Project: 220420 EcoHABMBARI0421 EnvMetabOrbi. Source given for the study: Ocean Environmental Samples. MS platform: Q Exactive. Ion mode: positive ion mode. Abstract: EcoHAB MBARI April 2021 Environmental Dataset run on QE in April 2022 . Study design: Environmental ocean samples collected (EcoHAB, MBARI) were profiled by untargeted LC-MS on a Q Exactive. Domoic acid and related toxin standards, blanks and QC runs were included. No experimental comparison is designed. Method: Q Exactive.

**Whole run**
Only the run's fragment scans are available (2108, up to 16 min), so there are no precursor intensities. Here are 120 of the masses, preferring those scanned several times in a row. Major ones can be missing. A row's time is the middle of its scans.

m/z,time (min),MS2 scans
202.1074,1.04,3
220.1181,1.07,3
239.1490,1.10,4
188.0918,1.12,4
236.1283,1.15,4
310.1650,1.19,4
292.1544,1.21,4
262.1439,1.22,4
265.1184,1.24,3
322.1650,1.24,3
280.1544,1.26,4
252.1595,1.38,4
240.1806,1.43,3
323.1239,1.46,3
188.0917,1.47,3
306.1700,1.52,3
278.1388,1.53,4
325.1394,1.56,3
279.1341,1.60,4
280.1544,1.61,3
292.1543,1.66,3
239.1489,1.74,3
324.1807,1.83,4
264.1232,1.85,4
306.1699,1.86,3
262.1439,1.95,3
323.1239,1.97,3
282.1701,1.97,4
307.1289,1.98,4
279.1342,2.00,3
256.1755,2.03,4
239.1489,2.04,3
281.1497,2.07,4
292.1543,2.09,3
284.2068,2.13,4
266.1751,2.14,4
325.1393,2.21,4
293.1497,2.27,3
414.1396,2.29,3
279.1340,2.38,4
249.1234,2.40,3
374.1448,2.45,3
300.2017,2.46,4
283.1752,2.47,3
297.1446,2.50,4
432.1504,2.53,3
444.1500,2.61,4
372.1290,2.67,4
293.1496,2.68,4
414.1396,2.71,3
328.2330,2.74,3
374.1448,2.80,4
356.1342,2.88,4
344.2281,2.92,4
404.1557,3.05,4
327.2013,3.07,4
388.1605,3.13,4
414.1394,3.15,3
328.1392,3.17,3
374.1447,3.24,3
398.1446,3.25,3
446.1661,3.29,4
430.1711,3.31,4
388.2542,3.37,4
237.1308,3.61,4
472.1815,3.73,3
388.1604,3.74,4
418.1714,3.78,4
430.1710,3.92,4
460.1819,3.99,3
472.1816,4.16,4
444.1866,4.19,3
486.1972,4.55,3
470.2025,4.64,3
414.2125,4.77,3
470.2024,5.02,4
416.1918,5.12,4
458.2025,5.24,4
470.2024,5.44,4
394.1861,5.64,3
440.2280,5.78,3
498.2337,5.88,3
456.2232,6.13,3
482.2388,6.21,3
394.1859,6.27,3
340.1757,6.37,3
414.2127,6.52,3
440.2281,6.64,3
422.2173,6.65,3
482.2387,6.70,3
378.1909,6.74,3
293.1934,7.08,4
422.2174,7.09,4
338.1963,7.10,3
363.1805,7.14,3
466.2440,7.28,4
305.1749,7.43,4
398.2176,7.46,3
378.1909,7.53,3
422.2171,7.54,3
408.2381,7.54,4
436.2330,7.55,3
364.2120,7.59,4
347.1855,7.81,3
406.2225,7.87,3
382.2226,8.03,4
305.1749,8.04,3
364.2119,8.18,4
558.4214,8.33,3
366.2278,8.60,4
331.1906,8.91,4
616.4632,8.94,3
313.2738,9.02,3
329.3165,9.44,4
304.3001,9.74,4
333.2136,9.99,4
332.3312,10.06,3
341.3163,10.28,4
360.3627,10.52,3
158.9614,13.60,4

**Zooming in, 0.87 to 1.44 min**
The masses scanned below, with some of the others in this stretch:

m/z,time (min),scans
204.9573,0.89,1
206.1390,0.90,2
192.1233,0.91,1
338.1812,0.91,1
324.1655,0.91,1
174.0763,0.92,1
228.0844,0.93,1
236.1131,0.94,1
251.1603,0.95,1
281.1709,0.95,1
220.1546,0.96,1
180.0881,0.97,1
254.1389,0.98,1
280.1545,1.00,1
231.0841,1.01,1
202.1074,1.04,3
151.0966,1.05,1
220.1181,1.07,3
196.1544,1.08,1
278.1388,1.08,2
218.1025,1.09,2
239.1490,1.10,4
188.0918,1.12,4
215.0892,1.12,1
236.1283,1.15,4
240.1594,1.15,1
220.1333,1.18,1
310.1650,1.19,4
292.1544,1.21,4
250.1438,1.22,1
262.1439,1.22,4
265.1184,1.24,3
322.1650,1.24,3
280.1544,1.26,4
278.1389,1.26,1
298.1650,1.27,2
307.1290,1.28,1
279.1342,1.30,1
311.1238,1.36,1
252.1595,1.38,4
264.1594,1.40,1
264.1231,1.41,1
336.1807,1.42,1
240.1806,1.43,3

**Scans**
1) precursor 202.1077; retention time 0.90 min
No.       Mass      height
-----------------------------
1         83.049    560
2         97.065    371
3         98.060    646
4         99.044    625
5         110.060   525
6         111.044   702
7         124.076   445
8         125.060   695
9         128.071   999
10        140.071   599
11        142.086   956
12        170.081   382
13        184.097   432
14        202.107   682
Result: Composition C9H16NO4+; not identified further. (p = 1.00).
Peak assignments:
m/z 83.049 C5H7O+
m/z 97.065 C6H9O+
m/z 98.060 C5H8NO+
m/z 99.044 C5H7O2+
m/z 110.060 C6H8NO+ loss of C3H8O3
m/z 111.044 C6H7O2+ loss of C3H9NO2
m/z 124.076 C7H10NO+ loss of C2H6O3
m/z 125.060 C7H9O2+ loss of C2H7NO2
m/z 128.071 C6H10NO2+ loss of C3H6O2
m/z 140.071 C7H10NO2+ loss of C2H6O2
m/z 142.086 C7H12NO2+ loss of C2H4O2
m/z 170.081 C8H12NO3+ loss of CH4O
m/z 184.097 C9H14NO3+ loss of H2O
m/z 202.107 C9H16NO4+ (precursor)

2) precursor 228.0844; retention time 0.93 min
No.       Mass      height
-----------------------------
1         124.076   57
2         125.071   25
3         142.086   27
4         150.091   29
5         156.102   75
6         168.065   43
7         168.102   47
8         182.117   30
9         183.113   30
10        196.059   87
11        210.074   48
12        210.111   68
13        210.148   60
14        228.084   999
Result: Tentative composition C8H15NNaO5+. (p = 0.66).
Peak assignments:
m/z 124.076 C7H10NO+
m/z 142.086 C7H12NO2+ loss of CH3NaO3
m/z 168.065 C8H10NO3+
m/z 196.059 C7H11NNaO4+ loss of CH4O
m/z 210.074 C8H13NNaO4+ loss of H2O
m/z 228.084 C8H15NNaO5+ (precursor)
Ranked candidates for C8H15NO5 [M+Na]+:
2-(Acetylamino)-2,6-Dideoxy-Alpha-Galactopyranose, CC(=O)NC1C(O)OC(C)C(O)C1O, p=0.09
1-Deoxy-N-acetylglucosamine, CC(=O)NC1COC(CO)C(O)C1O, p=0.05
other, p=0.86

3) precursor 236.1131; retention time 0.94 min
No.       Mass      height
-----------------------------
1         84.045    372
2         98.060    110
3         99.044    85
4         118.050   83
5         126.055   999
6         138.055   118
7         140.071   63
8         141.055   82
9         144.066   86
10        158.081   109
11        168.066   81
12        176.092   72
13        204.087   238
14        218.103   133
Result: Likely Methyl 2-acetamido-2-deoxy-glucopyranoside, COC1OC(CO)C(O)C(O)C1NC(C)=O or a close isomer (C9H17NO6, [M+H]+). (p = 0.74).
Peak assignments:
m/z 84.045 C4H6NO+
m/z 98.060 C5H8NO+
m/z 99.044 C5H7O2+
m/z 118.050 C4H8NO3+
m/z 126.055 C6H8NO2+
m/z 138.055 C7H8NO2+
m/z 140.071 C7H10NO2+
m/z 141.055 C7H9O3+
m/z 144.066 C6H10NO3+ loss of C3H8O3
m/z 158.081 C7H12NO3+ loss of C2H6O3
m/z 168.066 C8H10NO3+
m/z 176.092 C7H14NO4+ loss of C2H4O2
m/z 204.087 C8H14NO5+ loss of CH4O
m/z 218.103 C9H16NO5+ loss of H2O

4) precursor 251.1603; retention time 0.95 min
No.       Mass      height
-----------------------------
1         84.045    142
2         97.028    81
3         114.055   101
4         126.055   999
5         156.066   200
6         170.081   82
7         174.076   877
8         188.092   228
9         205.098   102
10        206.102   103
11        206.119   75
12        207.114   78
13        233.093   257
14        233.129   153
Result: Mass differences fit C2H7N to 206.102. Formula candidates: C10H23N2O5+ 0.36.

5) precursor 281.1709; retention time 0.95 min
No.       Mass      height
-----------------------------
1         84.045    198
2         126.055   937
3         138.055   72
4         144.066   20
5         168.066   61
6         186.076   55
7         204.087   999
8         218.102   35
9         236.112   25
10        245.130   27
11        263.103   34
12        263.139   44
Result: Ion C11H25N2O6+, likely [M+NH4]+ of C11H21NO6; structure open. (p = 0.90). Class: Organooxygen compounds.
Peak assignments:
m/z 84.045 C4H6NO+
m/z 126.055 C6H8NO2+
m/z 138.055 C7H8NO2+
m/z 168.066 C8H10NO3+
m/z 186.076 C8H12NO4+
m/z 204.087 C8H14NO5+
Ranked candidates for C11H21NO6 [M+NH4]+:
CC(=O)NC1C(OC(C)C)OC(CO)C(O)C1O, p=0.41
CCCOC1OC(CO)C(O)C(O)C1NC(C)=O, p=0.26
other, p=0.33

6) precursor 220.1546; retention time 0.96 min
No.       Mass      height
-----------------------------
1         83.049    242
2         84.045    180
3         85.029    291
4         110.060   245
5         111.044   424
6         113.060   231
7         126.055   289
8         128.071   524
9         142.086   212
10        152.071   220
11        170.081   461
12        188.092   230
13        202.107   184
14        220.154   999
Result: Ion C10H22NO4+, likely [M+H]+ of C10H21NO4; structure open. (p = 0.78).
Peak assignments:
m/z 83.049 C5H7O+
m/z 84.045 C4H6NO+
m/z 85.029 C4H5O2+
m/z 110.060 C6H8NO+
m/z 111.044 C6H7O2+
m/z 113.060 C6H9O2+
m/z 142.086 C7H12NO2+
m/z 220.154 C10H22NO4+ (precursor)

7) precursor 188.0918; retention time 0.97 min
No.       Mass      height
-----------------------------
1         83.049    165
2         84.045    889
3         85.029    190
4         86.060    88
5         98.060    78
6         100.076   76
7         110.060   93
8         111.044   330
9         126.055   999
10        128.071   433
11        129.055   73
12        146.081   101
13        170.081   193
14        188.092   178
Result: Composition C8H14NO4+; not identified further. May be an in-source fragment. (p = 1.00).
Peak assignments:
m/z 83.049 C5H7O+
m/z 84.045 C4H6NO+
m/z 85.029 C4H5O2+
m/z 86.060 C4H8NO+
m/z 98.060 C5H8NO+ loss of C3H6O3
m/z 100.076 C5H10NO+ loss of C3H4O3
m/z 110.060 C6H8NO+ loss of C2H6O3
m/z 111.044 C6H7O2+ loss of C2H7NO2
m/z 126.055 C6H8NO2+ loss of C2H6O2
m/z 128.071 C6H10NO2+ loss of C2H4O2
m/z 129.055 C6H9O3+ loss of C2H5NO
m/z 146.081 C6H12NO3+ loss of C2H2O
m/z 170.081 C8H12NO3+ loss of H2O
m/z 188.092 C8H14NO4+ (precursor)

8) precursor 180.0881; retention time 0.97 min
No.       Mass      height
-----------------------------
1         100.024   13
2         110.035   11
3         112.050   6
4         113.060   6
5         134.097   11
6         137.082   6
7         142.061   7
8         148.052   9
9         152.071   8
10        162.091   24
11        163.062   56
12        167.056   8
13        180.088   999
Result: Composition C7H10N5O+; not identified further.

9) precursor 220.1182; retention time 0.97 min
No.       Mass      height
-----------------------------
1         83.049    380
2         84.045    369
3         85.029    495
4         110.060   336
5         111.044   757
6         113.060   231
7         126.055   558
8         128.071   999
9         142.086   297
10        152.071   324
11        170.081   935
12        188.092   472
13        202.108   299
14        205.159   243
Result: Ion C9H18NO5+, likely [M+H]+ of C9H17NO5; structure open. (p = 0.97).
Peak assignments:
m/z 83.049 C5H7O+
m/z 84.045 C4H6NO+
m/z 85.029 C4H5O2+
m/z 110.060 C6H8NO+
m/z 111.044 C6H7O2+
m/z 113.060 C6H9O2+
m/z 126.055 C6H8NO2+
m/z 128.071 C6H10NO2+ loss of C3H8O3
m/z 142.086 C7H12NO2+ loss of C2H6O3
m/z 152.071 C8H10NO2+
m/z 170.081 C8H12NO3+
m/z 188.092 C8H14NO4+ loss of CH4O
m/z 202.108 C9H16NO4+ loss of H2O

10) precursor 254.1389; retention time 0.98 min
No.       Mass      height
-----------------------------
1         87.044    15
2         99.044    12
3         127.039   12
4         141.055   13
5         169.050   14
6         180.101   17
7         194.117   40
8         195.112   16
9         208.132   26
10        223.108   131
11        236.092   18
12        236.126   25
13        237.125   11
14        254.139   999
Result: Composition C13H20NO4+; not identified further. This ion alone may not settle the call.

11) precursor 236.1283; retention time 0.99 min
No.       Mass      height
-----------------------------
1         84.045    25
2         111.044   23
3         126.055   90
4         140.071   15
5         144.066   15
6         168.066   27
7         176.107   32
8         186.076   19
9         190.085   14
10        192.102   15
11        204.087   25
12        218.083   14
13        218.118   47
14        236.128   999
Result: Composition C13H18NO3+; not identified further. (p = 1.00).
Peak assignments:
m/z 84.045 C4H6NO+
m/z 111.044 C6H7O2+
m/z 126.055 C6H8NO2+
m/z 140.071 C7H10NO2+ loss of C6H8O
m/z 144.066 C6H10NO3+ loss of C7H8
m/z 168.066 C8H10NO3+ loss of C5H8
m/z 176.107 C11H14NO+ loss of C2H4O2
m/z 192.102 C11H14NO2+ loss of C2H4O
m/z 218.118 C13H16NO2+ loss of H2O
m/z 236.128 C13H18NO3+ (precursor)

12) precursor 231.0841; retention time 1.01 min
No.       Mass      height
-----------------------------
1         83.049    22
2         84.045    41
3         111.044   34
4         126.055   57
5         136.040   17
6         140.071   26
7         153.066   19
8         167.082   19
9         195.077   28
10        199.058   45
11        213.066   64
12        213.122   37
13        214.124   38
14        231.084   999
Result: Composition C8H16NaO6+; not identified further. This scan alone may not settle the call.

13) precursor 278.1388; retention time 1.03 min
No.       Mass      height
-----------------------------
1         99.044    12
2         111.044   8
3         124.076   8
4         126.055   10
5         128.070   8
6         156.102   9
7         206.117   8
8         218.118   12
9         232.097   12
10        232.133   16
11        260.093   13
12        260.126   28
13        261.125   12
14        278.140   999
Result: Composition C15H20NO4+; not identified further. (p = 0.97).
Peak assignments:
m/z 99.044 C5H7O2+
m/z 111.044 C6H7O2+
m/z 124.076 C7H10NO+
m/z 126.055 C6H8NO2+
m/z 128.070 C6H10NO2+
m/z 156.102 C8H14NO2+
m/z 206.117 C12H16NO2+ loss of C3H4O2
m/z 218.118 C13H16NO2+ loss of C2H4O2
m/z 232.097 C13H14NO3+ loss of C2H6O
m/z 232.133 C14H18NO2+ loss of CH2O2
m/z 278.140 C15H20NO4+ (precursor)

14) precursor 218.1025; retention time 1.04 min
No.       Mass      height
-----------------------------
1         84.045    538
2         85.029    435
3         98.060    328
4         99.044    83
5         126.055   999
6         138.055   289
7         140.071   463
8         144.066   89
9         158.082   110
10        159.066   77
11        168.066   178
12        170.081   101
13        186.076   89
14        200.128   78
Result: Composition C9H16NO5+; not identified further. (p = 1.00).
Peak assignments:
m/z 84.045 C4H6NO+
m/z 85.029 C4H5O2+
m/z 98.060 C5H8NO+
m/z 99.044 C5H7O2+
m/z 126.055 C6H8NO2+ loss of C3H8O3
m/z 138.055 C7H8NO2+
m/z 140.071 C7H10NO2+ loss of C2H6O3
m/z 144.066 C6H10NO3+ loss of C3H6O2
m/z 158.082 C7H12NO3+ loss of C2H4O2
m/z 159.066 C7H11O4+ loss of C2H5NO
m/z 168.066 C8H10NO3+
m/z 170.081 C8H12NO3+ loss of CH4O2
m/z 186.076 C8H12NO4+ loss of CH4O

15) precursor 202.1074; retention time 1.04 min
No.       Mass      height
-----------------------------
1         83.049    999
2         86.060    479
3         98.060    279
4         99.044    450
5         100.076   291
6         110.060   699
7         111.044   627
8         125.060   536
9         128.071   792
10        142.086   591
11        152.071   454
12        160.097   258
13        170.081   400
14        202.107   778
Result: Elutes with scan 9, and the two masses fit one molecule, C9H17NO5, as [M+H]+ there and [M+H-H2O]+ here. That would make the ion C9H16NO4+.
Peak assignments:
m/z 83.049 C5H7O+
m/z 86.060 C4H8NO+
m/z 98.060 C5H8NO+
m/z 99.044 C5H7O2+
m/z 100.076 C5H10NO+
m/z 110.060 C6H8NO+ loss of C3H8O3
m/z 111.044 C6H7O2+ loss of C3H9NO2
m/z 125.060 C7H9O2+ loss of C2H7NO2
m/z 128.071 C6H10NO2+ loss of C3H6O2
m/z 142.086 C7H12NO2+ loss of C2H4O2
m/z 152.071 C8H10NO2+
m/z 160.097 C7H14NO3+ loss of C2H2O
m/z 170.081 C8H12NO3+ loss of CH4O
m/z 202.107 C9H16NO4+ (precursor)

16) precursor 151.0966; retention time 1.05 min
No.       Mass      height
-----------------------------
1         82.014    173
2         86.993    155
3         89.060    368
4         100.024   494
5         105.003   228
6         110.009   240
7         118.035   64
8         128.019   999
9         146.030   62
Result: Composition C6H15O4+; not identified further. Much of the strong signal is not assigned to this ion.

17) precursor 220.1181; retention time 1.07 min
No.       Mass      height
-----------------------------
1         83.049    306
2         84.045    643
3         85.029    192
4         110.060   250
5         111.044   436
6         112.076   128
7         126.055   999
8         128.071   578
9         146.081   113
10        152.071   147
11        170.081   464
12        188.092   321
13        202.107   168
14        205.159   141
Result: Ion C9H18NO5+, likely [M+H]+ of C9H17NO5; structure open. (p = 0.98).
Peak assignments:
m/z 83.049 C5H7O+
m/z 84.045 C4H6NO+
m/z 85.029 C4H5O2+
m/z 110.060 C6H8NO+
m/z 111.044 C6H7O2+
m/z 112.076 C6H10NO+
m/z 126.055 C6H8NO2+
m/z 128.071 C6H10NO2+ loss of C3H8O3
m/z 146.081 C6H12NO3+ loss of C3H6O2
m/z 152.071 C8H10NO2+
m/z 170.081 C8H12NO3+
m/z 188.092 C8H14NO4+ loss of CH4O
m/z 202.107 C9H16NO4+ loss of H2O

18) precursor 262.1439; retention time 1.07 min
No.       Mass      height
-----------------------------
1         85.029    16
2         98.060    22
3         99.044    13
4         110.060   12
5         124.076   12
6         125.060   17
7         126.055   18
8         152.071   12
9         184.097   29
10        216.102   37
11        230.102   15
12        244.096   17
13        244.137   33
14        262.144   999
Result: Composition C15H20NO3+; not identified further. (p = 0.99).
Peak assignments:
m/z 85.029 C4H5O2+
m/z 98.060 C5H8NO+
m/z 99.044 C5H7O2+
m/z 110.060 C6H8NO+
m/z 124.076 C7H10NO+
m/z 125.060 C7H9O2+
m/z 126.055 C6H8NO2+
m/z 152.071 C8H10NO2+
m/z 184.097 C9H14NO3+ loss of C6H6
m/z 216.102 C13H14NO2+ loss of C2H6O
m/z 262.144 C15H20NO3+ (precursor)
Ranked candidates for C15H19NO3 [M+H]+:
O=C1C=C2C(CCN3C(=O)CC4CCCCC243)CO1, p=0.12
other, p=0.88

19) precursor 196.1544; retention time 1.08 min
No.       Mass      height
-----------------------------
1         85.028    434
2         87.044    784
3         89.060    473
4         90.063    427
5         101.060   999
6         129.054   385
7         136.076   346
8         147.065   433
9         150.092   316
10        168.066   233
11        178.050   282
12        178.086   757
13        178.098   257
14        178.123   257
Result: Tentative composition C8H22NO4+.

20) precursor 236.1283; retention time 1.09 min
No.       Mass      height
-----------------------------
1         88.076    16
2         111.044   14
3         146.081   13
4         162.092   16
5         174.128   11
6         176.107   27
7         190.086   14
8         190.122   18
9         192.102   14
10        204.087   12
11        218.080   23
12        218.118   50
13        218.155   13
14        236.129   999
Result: Composition C13H18NO3+; not identified further. (p = 0.99).
Peak assignments:
m/z 88.076 C4H10NO+
m/z 111.044 C6H7O2+
m/z 146.081 C6H12NO3+ loss of C7H6
m/z 162.092 C10H12NO+ loss of C3H6O2
m/z 174.128 C12H16N+ loss of CH2O3
m/z 176.107 C11H14NO+ loss of C2H4O2
m/z 190.086 C11H12NO2+ loss of C2H6O
m/z 190.122 C12H16NO+ loss of CH2O2
m/z 192.102 C11H14NO2+ loss of C2H4O
m/z 218.118 C13H16NO2+ loss of H2O
m/z 236.129 C13H18NO3+ (precursor)

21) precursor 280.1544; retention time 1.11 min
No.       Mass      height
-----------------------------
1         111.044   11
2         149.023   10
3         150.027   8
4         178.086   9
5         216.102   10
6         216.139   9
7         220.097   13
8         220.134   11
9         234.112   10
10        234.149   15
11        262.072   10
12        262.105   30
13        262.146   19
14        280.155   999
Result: Composition C15H22NO4+; not identified further. (p = 0.95).
Peak assignments:
m/z 111.044 C6H7O2+
m/z 149.023 C8H5O3+
m/z 178.086 C10H12NO2+
m/z 216.102 C13H14NO2+
m/z 216.139 C14H18NO+ loss of CH2O2 + H2O
m/z 220.097 C12H14NO3+ loss of C3H8O
m/z 220.134 C13H18NO2+ loss of C2H4O2
m/z 234.112 C13H16NO3+ loss of C2H6O
m/z 234.149 C14H20NO2+ loss of CH2O2
m/z 280.155 C15H22NO4+ (precursor)

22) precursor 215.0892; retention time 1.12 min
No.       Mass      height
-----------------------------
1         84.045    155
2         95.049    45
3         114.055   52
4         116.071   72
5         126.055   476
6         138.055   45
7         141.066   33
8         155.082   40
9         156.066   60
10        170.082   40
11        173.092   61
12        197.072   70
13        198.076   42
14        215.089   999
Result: Tentative composition C8H16NaO5+. This scan alone may not settle the call.

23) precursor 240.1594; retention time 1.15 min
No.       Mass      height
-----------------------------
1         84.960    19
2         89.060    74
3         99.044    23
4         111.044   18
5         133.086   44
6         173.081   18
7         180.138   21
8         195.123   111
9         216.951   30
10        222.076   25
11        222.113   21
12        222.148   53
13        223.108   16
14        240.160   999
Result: Tentative composition C13H22NO3+. The call may need more than this one scan.

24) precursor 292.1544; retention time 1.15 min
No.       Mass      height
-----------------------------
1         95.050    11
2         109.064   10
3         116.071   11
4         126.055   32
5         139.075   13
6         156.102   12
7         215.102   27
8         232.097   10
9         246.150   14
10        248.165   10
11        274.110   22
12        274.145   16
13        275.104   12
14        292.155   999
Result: Composition C16H22NO4+; not identified further. (p = 0.96).
Peak assignments:
m/z 95.050 C6H7O+
m/z 109.064 C7H9O+
m/z 116.071 C5H10NO2+
m/z 126.055 C6H8NO2+
m/z 139.075 C8H11O2+
m/z 156.102 C8H14NO2+
m/z 232.097 C13H14NO3+ loss of C3H8O
m/z 246.150 C15H20NO2+ loss of CH2O2
m/z 248.165 C15H22NO2+ loss of CO2
m/z 274.145 C16H20NO3+ loss of H2O
m/z 292.155 C16H22NO4+ (precursor)

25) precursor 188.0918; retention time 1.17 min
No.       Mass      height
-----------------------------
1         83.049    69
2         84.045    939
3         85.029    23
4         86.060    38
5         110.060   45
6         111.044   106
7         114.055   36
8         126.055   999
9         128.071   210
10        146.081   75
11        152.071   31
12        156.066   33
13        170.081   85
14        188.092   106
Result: Composition C8H14NO4+; not identified further. (p = 1.00).
Peak assignments:
m/z 83.049 C5H7O+
m/z 84.045 C4H6NO+
m/z 110.060 C6H8NO+ loss of C2H6O3
m/z 111.044 C6H7O2+ loss of C2H7NO2
m/z 126.055 C6H8NO2+ loss of C2H6O2
m/z 128.071 C6H10NO2+ loss of C2H4O2
m/z 146.081 C6H12NO3+ loss of C2H2O
m/z 170.081 C8H12NO3+ loss of H2O
m/z 188.092 C8H14NO4+ (precursor)

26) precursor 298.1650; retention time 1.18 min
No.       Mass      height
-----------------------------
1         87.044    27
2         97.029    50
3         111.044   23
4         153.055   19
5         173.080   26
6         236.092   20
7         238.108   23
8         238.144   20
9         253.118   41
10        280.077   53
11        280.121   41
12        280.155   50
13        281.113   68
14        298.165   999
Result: Ion C15H24NO5+, likely [M+H]+ of C15H23NO5; structure open. (p = 0.71).
Peak assignments:
m/z 87.044 C4H7O2+
m/z 97.029 C5H5O2+
m/z 111.044 C6H7O2+
m/z 153.055 C8H9O3+
m/z 173.080 C8H13O4+
m/z 236.092 C12H14NO4+
m/z 238.108 C12H16NO4+ loss of C3H8O
m/z 238.144 C13H20NO3+ loss of C2H4O2
m/z 280.155 C15H22NO4+ loss of H2O
m/z 298.165 C15H24NO5+ (precursor)

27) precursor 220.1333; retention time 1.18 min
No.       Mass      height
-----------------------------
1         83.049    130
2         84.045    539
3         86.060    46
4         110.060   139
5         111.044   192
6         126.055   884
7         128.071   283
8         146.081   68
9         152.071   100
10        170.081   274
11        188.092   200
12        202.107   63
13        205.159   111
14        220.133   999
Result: Ion C13H18NO2+, likely [M+H]+ of C13H17NO2; structure open. (p = 0.79).
Peak assignments:
m/z 83.049 C5H7O+
m/z 84.045 C4H6NO+
m/z 86.060 C4H8NO+
m/z 110.060 C6H8NO+
m/z 111.044 C6H7O2+
m/z 126.055 C6H8NO2+ loss of C7H10
m/z 128.071 C6H10NO2+ loss of C7H8
m/z 152.071 C8H10NO2+ loss of C5H8
m/z 220.133 C13H18NO2+ (precursor)

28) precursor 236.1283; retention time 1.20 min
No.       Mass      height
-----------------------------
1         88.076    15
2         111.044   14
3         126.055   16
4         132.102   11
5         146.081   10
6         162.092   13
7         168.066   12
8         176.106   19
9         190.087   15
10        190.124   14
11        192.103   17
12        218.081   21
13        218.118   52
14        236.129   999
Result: Composition C13H18NO3+; not identified further. (p = 0.99).
Peak assignments:
m/z 88.076 C4H10NO+
m/z 111.044 C6H7O2+
m/z 126.055 C6H8NO2+
m/z 132.102 C6H14NO2+
m/z 146.081 C6H12NO3+ loss of C7H6
m/z 162.092 C10H12NO+ loss of C3H6O2
m/z 168.066 C8H10NO3+ loss of C5H8
m/z 190.087 C11H12NO2+ loss of C2H6O
m/z 190.124 C12H16NO+ loss of CH2O2
m/z 192.103 C11H14NO2+ loss of C2H4O
m/z 218.118 C13H16NO2+ loss of H2O
m/z 236.129 C13H18NO3+ (precursor)

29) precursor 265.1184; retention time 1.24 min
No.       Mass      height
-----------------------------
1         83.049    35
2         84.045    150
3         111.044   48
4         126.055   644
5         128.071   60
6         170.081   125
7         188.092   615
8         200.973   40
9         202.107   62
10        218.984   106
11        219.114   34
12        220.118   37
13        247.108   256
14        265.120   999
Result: Composition C13H17N2O4+; not identified further. (p = 0.96).
Peak assignments:
m/z 83.049 C5H7O+
m/z 84.045 C4H6NO+
m/z 111.044 C6H7O2+
m/z 126.055 C6H8NO2+
m/z 128.071 C6H10NO2+
m/z 170.081 C8H12NO3+ loss of C5H5NO
m/z 188.092 C8H14NO4+ loss of C5H3N
m/z 219.114 C12H15N2O2+ loss of CH2O2
m/z 247.108 C13H15N2O3+ loss of H2O
m/z 265.120 C13H17N2O4+ (precursor)

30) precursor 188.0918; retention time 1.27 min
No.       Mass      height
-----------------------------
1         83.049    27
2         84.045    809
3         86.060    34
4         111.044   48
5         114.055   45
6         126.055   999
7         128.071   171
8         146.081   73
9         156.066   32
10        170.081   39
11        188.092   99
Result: Composition C8H14NO4+; not identified further. (p = 1.00).
Peak assignments:
m/z 84.045 C4H6NO+
m/z 111.044 C6H7O2+ loss of C2H7NO2
m/z 114.055 C5H8NO2+ loss of C3H6O2
m/z 126.055 C6H8NO2+ loss of C2H6O2
m/z 128.071 C6H10NO2+ loss of C2H4O2
m/z 146.081 C6H12NO3+ loss of C2H2O
m/z 188.092 C8H14NO4+ (precursor)

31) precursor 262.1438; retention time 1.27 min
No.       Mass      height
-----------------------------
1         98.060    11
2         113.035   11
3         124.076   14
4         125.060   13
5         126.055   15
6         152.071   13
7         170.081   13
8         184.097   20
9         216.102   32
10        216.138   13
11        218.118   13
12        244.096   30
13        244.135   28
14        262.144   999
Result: Composition C15H20NO3+; not identified further. (p = 0.97).
Peak assignments:
m/z 98.060 C5H8NO+
m/z 124.076 C7H10NO+
m/z 125.060 C7H9O2+
m/z 126.055 C6H8NO2+
m/z 152.071 C8H10NO2+
m/z 170.081 C8H12NO3+ loss of C7H8
m/z 184.097 C9H14NO3+ loss of C6H6
m/z 216.102 C13H14NO2+ loss of C2H6O
m/z 216.138 C14H18NO+ loss of CH2O2
m/z 218.118 C13H16NO2+ loss of C2H4O
m/z 262.144 C15H20NO3+ (precursor)
Ranked candidates for C15H19NO3 [M+H]+:
O=C1C=C2C(CCN3C(=O)CC4CCCCC243)CO1, p=0.23
COc1cc2c(o1)CCN1C(=O)CC3CCCCC231, p=0.04
O=CC1=CN2C(c3ccoc3)CCC(CO)C2CC1, p=0.04
O=C1C=C2CCN3C(=O)CC4CCCCC43C2CO1, p=0.03
other, p=0.66

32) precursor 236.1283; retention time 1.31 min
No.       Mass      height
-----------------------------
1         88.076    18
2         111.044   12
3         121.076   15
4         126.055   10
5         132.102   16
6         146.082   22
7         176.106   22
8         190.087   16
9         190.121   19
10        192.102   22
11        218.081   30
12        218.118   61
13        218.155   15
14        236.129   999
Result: Composition C13H18NO3+; not identified further. (p = 0.99).
Peak assignments:
m/z 88.076 C4H10NO+
m/z 111.044 C6H7O2+
m/z 126.055 C6H8NO2+
m/z 132.102 C6H14NO2+
m/z 146.082 C6H12NO3+ loss of C7H6
m/z 176.106 C11H14NO+ loss of C2H4O2
m/z 190.087 C11H12NO2+ loss of C2H6O
m/z 192.102 C11H14NO2+ loss of C2H4O
m/z 218.118 C13H16NO2+ loss of H2O
m/z 236.129 C13H18NO3+ (precursor)

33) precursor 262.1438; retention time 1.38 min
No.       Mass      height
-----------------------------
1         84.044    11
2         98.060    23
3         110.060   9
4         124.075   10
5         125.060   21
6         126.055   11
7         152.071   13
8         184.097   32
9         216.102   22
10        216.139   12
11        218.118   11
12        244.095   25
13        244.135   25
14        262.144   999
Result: Composition C15H20NO3+; not identified further. (p = 0.99).
Peak assignments:
m/z 84.044 C4H6NO+
m/z 98.060 C5H8NO+
m/z 110.060 C6H8NO+
m/z 124.075 C7H10NO+
m/z 125.060 C7H9O2+
m/z 126.055 C6H8NO2+
m/z 152.071 C8H10NO2+
m/z 184.097 C9H14NO3+ loss of C6H6
m/z 216.102 C13H14NO2+ loss of C2H6O
m/z 216.139 C14H18NO+ loss of CH2O2
m/z 218.118 C13H16NO2+ loss of C2H4O
m/z 262.144 C15H20NO3+ (precursor)
Ranked candidates for C15H19NO3 [M+H]+:
O=C1C=C2C(CCN3C(=O)CC4CCCCC243)CO1, p=0.12
other, p=0.88

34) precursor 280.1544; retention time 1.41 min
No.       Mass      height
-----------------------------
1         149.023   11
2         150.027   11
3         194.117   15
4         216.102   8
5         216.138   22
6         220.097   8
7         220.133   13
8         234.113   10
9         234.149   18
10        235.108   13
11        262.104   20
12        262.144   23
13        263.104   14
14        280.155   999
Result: Composition C15H22NO4+; not identified further. (p = 0.91).
Peak assignments:
m/z 149.023 C8H5O3+
m/z 194.117 C11H16NO2+ loss of C4H6O2
m/z 216.102 C13H14NO2+
m/z 216.138 C14H18NO+ loss of CH2O2 + H2O
m/z 220.097 C12H14NO3+ loss of C3H8O
m/z 220.133 C13H18NO2+ loss of C2H4O2
m/z 234.113 C13H16NO3+ loss of C2H6O
m/z 234.149 C14H20NO2+ loss of CH2O2
m/z 262.144 C15H20NO3+ loss of H2O
m/z 280.155 C15H22NO4+ (precursor)

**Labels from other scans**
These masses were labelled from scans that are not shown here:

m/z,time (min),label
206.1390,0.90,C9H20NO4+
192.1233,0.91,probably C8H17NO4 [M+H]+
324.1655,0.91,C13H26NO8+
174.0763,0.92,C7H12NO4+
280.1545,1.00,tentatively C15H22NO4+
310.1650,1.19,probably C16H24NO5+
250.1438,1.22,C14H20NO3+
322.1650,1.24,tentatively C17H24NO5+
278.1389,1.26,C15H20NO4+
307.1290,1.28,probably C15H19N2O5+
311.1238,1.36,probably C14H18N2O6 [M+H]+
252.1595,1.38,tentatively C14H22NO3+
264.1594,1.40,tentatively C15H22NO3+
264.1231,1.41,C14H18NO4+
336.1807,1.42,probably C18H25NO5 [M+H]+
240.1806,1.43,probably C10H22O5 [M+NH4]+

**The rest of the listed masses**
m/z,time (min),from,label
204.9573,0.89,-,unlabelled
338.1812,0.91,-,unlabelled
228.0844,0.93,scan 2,tentatively C8H15NNaO5+
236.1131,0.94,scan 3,"likely Methyl 2-acetamido-2-deoxy-glucopyranoside or an isomer, C9H17NO6 [M+H]+"
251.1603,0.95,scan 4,unlabelled
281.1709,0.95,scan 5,probably C11H21NO6 [M+NH4]+
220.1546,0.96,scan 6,probably C10H21NO4 [M+H]+
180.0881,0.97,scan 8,probably C7H10N5O+
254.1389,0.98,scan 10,probably C13H20NO4+
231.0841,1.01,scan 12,probably C8H16NaO6+
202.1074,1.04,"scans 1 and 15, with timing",probably [M+H-H2O]+ of the molecule that gives 220.1181 (C9H17NO5)
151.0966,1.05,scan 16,probably C6H15O4+ (the spectrum may be mixed)
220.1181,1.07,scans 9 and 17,probably C9H17NO5 [M+H]+
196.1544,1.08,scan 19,tentatively C8H22NO4+
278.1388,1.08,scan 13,C15H20NO4+
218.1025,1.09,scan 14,C9H16NO5+
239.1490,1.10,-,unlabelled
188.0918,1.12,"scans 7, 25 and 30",C8H14NO4+
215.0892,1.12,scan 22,tentatively C8H16NaO5+
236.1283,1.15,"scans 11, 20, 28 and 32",C13H18NO3+
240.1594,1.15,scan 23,tentatively C13H22NO3+
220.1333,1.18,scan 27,probably C13H17NO2 [M+H]+
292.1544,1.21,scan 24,C16H22NO4+
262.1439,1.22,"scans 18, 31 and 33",C15H20NO3+
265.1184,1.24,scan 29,C13H17N2O4+
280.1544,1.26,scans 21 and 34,C15H22NO4+
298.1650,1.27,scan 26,probably C15H23NO5 [M+H]+
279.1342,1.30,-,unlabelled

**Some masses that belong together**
- At 1.07 min, 2 masses probably come from one molecule, C9H17NO5: 220.1181 [M+H]+ and 202.1074 [M+H-H2O]+.